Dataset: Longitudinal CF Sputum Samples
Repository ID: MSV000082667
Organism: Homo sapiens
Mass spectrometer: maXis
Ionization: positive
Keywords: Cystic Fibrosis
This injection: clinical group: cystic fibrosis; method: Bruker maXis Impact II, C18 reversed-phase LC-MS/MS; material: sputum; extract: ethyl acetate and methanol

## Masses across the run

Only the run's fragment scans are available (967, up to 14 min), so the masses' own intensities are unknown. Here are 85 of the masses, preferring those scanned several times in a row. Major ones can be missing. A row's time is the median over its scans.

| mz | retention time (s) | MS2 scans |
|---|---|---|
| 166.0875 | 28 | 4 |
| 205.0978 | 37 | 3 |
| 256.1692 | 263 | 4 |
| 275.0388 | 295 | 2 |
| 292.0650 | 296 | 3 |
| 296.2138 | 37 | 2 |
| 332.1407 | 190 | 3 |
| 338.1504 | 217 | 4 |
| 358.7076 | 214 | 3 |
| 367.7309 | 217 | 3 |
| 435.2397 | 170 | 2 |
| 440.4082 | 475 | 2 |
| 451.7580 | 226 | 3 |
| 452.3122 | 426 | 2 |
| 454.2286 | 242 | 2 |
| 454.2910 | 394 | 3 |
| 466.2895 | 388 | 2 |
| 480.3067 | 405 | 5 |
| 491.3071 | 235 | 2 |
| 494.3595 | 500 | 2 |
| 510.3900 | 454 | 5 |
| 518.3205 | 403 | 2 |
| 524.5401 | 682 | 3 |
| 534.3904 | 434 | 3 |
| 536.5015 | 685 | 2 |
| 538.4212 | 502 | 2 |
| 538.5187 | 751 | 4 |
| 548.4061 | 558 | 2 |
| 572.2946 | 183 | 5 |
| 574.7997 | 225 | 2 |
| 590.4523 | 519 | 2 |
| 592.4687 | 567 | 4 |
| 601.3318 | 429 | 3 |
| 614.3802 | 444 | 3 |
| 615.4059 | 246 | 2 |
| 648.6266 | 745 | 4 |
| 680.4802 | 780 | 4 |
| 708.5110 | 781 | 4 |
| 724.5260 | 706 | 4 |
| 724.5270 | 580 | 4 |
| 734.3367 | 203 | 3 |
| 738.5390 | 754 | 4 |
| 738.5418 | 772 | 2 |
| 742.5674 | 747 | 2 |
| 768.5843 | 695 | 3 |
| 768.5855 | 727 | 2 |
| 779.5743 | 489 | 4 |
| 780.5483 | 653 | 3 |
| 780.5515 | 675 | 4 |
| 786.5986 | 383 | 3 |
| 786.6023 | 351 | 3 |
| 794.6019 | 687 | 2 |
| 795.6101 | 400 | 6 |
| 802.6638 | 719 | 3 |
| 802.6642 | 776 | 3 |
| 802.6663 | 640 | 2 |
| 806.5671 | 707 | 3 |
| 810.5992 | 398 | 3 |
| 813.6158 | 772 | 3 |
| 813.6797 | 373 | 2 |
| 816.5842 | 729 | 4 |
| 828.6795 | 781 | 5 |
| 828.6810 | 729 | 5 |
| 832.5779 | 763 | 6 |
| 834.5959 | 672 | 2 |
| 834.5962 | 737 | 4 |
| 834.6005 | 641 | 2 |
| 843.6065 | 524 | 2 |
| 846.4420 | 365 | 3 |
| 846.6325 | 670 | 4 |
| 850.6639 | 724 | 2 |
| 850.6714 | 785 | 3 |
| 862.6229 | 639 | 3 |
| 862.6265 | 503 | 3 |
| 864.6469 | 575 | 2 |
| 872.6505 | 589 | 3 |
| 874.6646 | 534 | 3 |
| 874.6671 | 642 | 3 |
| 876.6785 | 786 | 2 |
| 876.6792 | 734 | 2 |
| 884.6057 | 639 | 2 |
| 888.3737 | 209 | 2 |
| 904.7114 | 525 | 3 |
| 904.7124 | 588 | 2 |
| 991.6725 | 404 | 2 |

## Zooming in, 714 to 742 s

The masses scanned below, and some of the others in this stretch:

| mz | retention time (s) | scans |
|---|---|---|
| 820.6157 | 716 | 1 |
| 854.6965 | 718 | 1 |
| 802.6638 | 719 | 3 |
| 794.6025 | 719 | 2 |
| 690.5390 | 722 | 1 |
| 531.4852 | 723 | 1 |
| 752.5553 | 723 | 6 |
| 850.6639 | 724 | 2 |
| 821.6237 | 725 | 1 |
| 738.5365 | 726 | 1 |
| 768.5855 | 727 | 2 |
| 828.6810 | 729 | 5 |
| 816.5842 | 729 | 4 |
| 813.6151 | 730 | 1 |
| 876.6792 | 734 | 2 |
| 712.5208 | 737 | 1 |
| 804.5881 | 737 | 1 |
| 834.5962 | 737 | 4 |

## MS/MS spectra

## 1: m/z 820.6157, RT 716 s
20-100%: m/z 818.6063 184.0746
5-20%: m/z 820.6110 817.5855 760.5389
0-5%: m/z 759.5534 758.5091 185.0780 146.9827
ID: Probably PC O-40:6, C48H86NO7P, as [M+H]+. A better scan would help confirm this. Confidence 0.85.

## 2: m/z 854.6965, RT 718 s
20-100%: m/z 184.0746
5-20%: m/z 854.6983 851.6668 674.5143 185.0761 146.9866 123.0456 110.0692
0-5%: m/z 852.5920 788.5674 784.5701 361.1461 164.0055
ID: Tentative composition C50H97NO7P+. Confidence 0.58.
Annotated peaks:
- 854.6983 precursor
- 674.5143 C37H73NO7P+
- 146.9866 C4H4O4P+
- 123.0456 C7H7O2+

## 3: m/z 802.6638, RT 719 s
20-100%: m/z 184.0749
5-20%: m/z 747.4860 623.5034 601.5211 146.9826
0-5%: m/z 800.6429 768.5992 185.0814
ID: Tentatively the lipid PC O-38:1 (C46H92NO7P, [M+H]+). Confidence 0.58.
Annotated peaks:
- 623.5034 C34H72O7P+
- 185.0814 C9H13O4+

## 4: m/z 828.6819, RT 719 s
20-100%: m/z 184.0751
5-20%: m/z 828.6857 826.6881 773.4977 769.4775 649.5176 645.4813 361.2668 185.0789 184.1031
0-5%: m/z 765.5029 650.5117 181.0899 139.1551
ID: Tentatively the lipid PC O-40:2 (C48H94NO7P, [M+H]+). Confidence 0.58.
Annotated peaks:
- 828.6857 precursor
- 650.5117 C35H73NO7P+
- 649.5176 C36H74O7P+
- 645.4813 C36H70O7P+

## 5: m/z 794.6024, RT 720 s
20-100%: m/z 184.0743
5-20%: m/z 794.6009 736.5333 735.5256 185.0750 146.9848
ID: C46H85NO7P+; most likely C46H84NO7P as [M+H]+. No structure assigned. Confidence 0.86. Likely class: Glycerophospholipids. A better scan would help confirm this.
Annotated peaks:
- 794.6009 precursor
- 736.5333 C42H75NO7P+ (loss of C4H10)
- 146.9848 C4H4O4P+

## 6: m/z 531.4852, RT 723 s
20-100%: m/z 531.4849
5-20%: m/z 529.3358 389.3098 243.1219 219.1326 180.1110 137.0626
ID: Ion formula C32H64N2NaO2+; adduct and structure open. This ion alone may not settle the call.

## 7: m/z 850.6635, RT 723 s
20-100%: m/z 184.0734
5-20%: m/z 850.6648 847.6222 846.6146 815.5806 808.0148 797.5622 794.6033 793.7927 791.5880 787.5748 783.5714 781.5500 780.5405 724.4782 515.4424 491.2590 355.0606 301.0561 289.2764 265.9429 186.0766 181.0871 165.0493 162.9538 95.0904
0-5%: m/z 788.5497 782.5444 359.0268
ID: Tentative composition C48H94NNaO7P+. This ion alone may not settle the call. Confidence 0.72.
Annotated peaks:
- 850.6648 precursor
- 794.6033 C44H86NNaO7P+ (loss of C4H8)
- 791.5880 C45H85NaO7P+ (loss of C3H9N)
- 289.2764 C17H37O3+
- 181.0871 C10H13O3+

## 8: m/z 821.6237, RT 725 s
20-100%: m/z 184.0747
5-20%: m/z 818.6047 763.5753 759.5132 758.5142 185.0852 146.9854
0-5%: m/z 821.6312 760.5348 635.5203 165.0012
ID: Tentative composition C48H87NO7P+. What was isolated is the M+1 isotope of that ion. Confidence 0.64.

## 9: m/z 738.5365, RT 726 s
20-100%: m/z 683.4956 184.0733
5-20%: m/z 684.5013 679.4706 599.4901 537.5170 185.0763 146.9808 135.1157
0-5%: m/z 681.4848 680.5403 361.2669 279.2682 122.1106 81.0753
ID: Tentatively the lipid PC O-34:5 (C42H76NO7P, [M+H]+). Confidence 0.60.
Annotated peaks:
- 681.4848 C39H70O7P+ (loss of C3H7N)
- 680.5403 C40H75NO5P+ (loss of C2H2O2)
- 679.4706 C39H68O7P+ (loss of C3H9N)
- 279.2682 C19H35O+
- 135.1157 C10H15+

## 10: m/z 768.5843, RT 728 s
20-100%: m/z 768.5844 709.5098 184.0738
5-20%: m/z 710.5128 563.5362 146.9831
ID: Tentative composition C44H83NO7P+. A better scan would help confirm this. Confidence 0.66.
Annotated peaks:
- 146.9831 C4H4O4P+

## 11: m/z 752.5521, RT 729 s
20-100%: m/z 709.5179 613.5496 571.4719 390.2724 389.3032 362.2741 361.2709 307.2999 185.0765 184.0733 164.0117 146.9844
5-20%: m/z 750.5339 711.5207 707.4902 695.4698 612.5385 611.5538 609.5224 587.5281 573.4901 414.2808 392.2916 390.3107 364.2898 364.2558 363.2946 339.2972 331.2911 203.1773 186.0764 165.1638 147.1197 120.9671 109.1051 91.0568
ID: Tentatively the lipid PE O-38:5 (C43H78NO7P, [M+H]+). A better scan would help confirm this. Confidence 0.65.
Annotated peaks:
- 709.5179 C41H74O7P+ (loss of C2H5N)
- 612.5385 C40H70NO3+
- 611.5538 C38H76O3P+
- 573.4901 C37H65O4+
- 414.2808 C22H41NO4P+
- 392.2916 C20H43NO4P+
- 390.3107 C21H45NO3P+
- 389.3032 C25H41O3+
- 307.2999 C21H39O+
- 165.1638 C12H21+
- 164.0117 C4H7NO4P+
- 146.9844 C4H4O4P+

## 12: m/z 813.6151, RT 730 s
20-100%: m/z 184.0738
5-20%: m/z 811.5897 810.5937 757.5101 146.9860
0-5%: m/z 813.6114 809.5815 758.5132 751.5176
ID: Tentatively the lipid PC 38:3 (C46H86NO8P, [M+H]+). What was isolated is the M+1 isotope of that ion. Confidence 0.63.

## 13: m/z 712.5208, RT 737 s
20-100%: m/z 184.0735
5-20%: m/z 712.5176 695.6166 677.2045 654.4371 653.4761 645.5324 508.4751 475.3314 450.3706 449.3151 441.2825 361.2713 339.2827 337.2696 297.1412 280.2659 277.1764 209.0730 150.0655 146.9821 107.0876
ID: Tentative composition C40H75NO7P+. A better scan would help confirm this. Confidence 0.69.
Annotated peaks:
- 508.4751 C32H62NO3+
- 450.3706 C24H53NO4P+
- 280.2659 C18H34NO+
- 107.0876 C8H11+

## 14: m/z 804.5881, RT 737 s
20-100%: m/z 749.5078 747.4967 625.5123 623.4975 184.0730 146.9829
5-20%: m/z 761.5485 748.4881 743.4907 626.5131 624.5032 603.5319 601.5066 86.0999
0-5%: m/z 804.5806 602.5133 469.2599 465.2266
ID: Tentative composition C47H83NO7P+.
Annotated peaks:
- 761.5485 C45H78O7P+ (loss of C2H5N)

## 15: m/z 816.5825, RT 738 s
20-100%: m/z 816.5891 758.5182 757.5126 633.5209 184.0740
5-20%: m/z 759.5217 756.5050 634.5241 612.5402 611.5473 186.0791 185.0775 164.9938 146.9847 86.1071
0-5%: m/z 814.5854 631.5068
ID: Tentative composition C46H84NNaO7P+. Confidence 0.66. Likely class: Glycerophospholipids.
Annotated peaks:
- 757.5126 C43H75NaO7P+ (loss of C3H9N)
- 146.9847 C4H4O4P+

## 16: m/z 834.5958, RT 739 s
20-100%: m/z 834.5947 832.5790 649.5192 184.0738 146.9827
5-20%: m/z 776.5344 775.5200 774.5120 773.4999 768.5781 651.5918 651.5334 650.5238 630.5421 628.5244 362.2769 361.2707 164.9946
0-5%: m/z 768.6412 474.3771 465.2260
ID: Probably PC 40:6, C48H84NO8P, as [M+H]+. Confidence 0.88.
Annotated peaks:
- 776.5344 C44H75NO8P+ (loss of C4H10)
- 164.9946 C4H6O5P+

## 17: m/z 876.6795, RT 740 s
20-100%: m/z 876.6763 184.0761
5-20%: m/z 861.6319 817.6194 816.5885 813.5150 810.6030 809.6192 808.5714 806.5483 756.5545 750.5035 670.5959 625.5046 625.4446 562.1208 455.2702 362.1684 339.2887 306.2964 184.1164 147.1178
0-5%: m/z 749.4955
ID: Tentatively the lipid PC O-44:6 (C52H94NO7P, [M+H]+). Confidence 0.51.
Annotated peaks:
- 817.6194 C49H86O7P+ (loss of C3H9N)
- 809.6192 C51H86O5P+
- 455.2702 C28H40O3P+
- 339.2887 C21H39O3+
- 147.1178 C11H15+

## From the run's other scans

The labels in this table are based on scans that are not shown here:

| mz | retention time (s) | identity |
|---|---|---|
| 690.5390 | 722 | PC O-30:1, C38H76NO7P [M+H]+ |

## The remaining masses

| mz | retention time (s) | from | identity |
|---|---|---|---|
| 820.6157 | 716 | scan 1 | likely PC O-40:6, C48H86NO7P [M+H]+ |
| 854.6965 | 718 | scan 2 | tentatively C50H97NO7P+ |
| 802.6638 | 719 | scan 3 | tentatively PC O-38:1, C46H92NO7P [M+H]+ |
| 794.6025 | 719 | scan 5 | probably C46H84NO7P [M+H]+ |
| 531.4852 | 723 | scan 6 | probably C32H64N2NaO2+ |
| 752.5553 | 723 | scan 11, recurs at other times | tentatively PE O-38:5, C43H78NO7P [M+H]+ (perhaps background, or a peak's tail) |
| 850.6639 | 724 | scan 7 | tentatively C48H94NNaO7P+ |
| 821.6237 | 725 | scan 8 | perhaps an isotope peak of C48H87NO7P+ |
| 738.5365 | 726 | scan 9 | tentatively PC O-34:5, C42H76NO7P [M+H]+ |
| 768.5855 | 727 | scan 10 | tentatively C44H83NO7P+ |
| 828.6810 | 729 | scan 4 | tentatively PC O-40:2, C48H94NO7P [M+H]+ |
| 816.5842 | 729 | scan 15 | tentatively C46H84NNaO7P+ |
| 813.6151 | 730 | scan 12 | perhaps an isotope peak of C46H87NO8P+ |
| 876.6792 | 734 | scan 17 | tentatively PC O-44:6, C52H94NO7P [M+H]+ |
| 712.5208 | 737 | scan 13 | tentatively C40H75NO7P+ |
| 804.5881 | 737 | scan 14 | tentatively C47H83NO7P+ |
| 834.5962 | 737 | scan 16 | likely PC 40:6, C48H84NO8P [M+H]+ |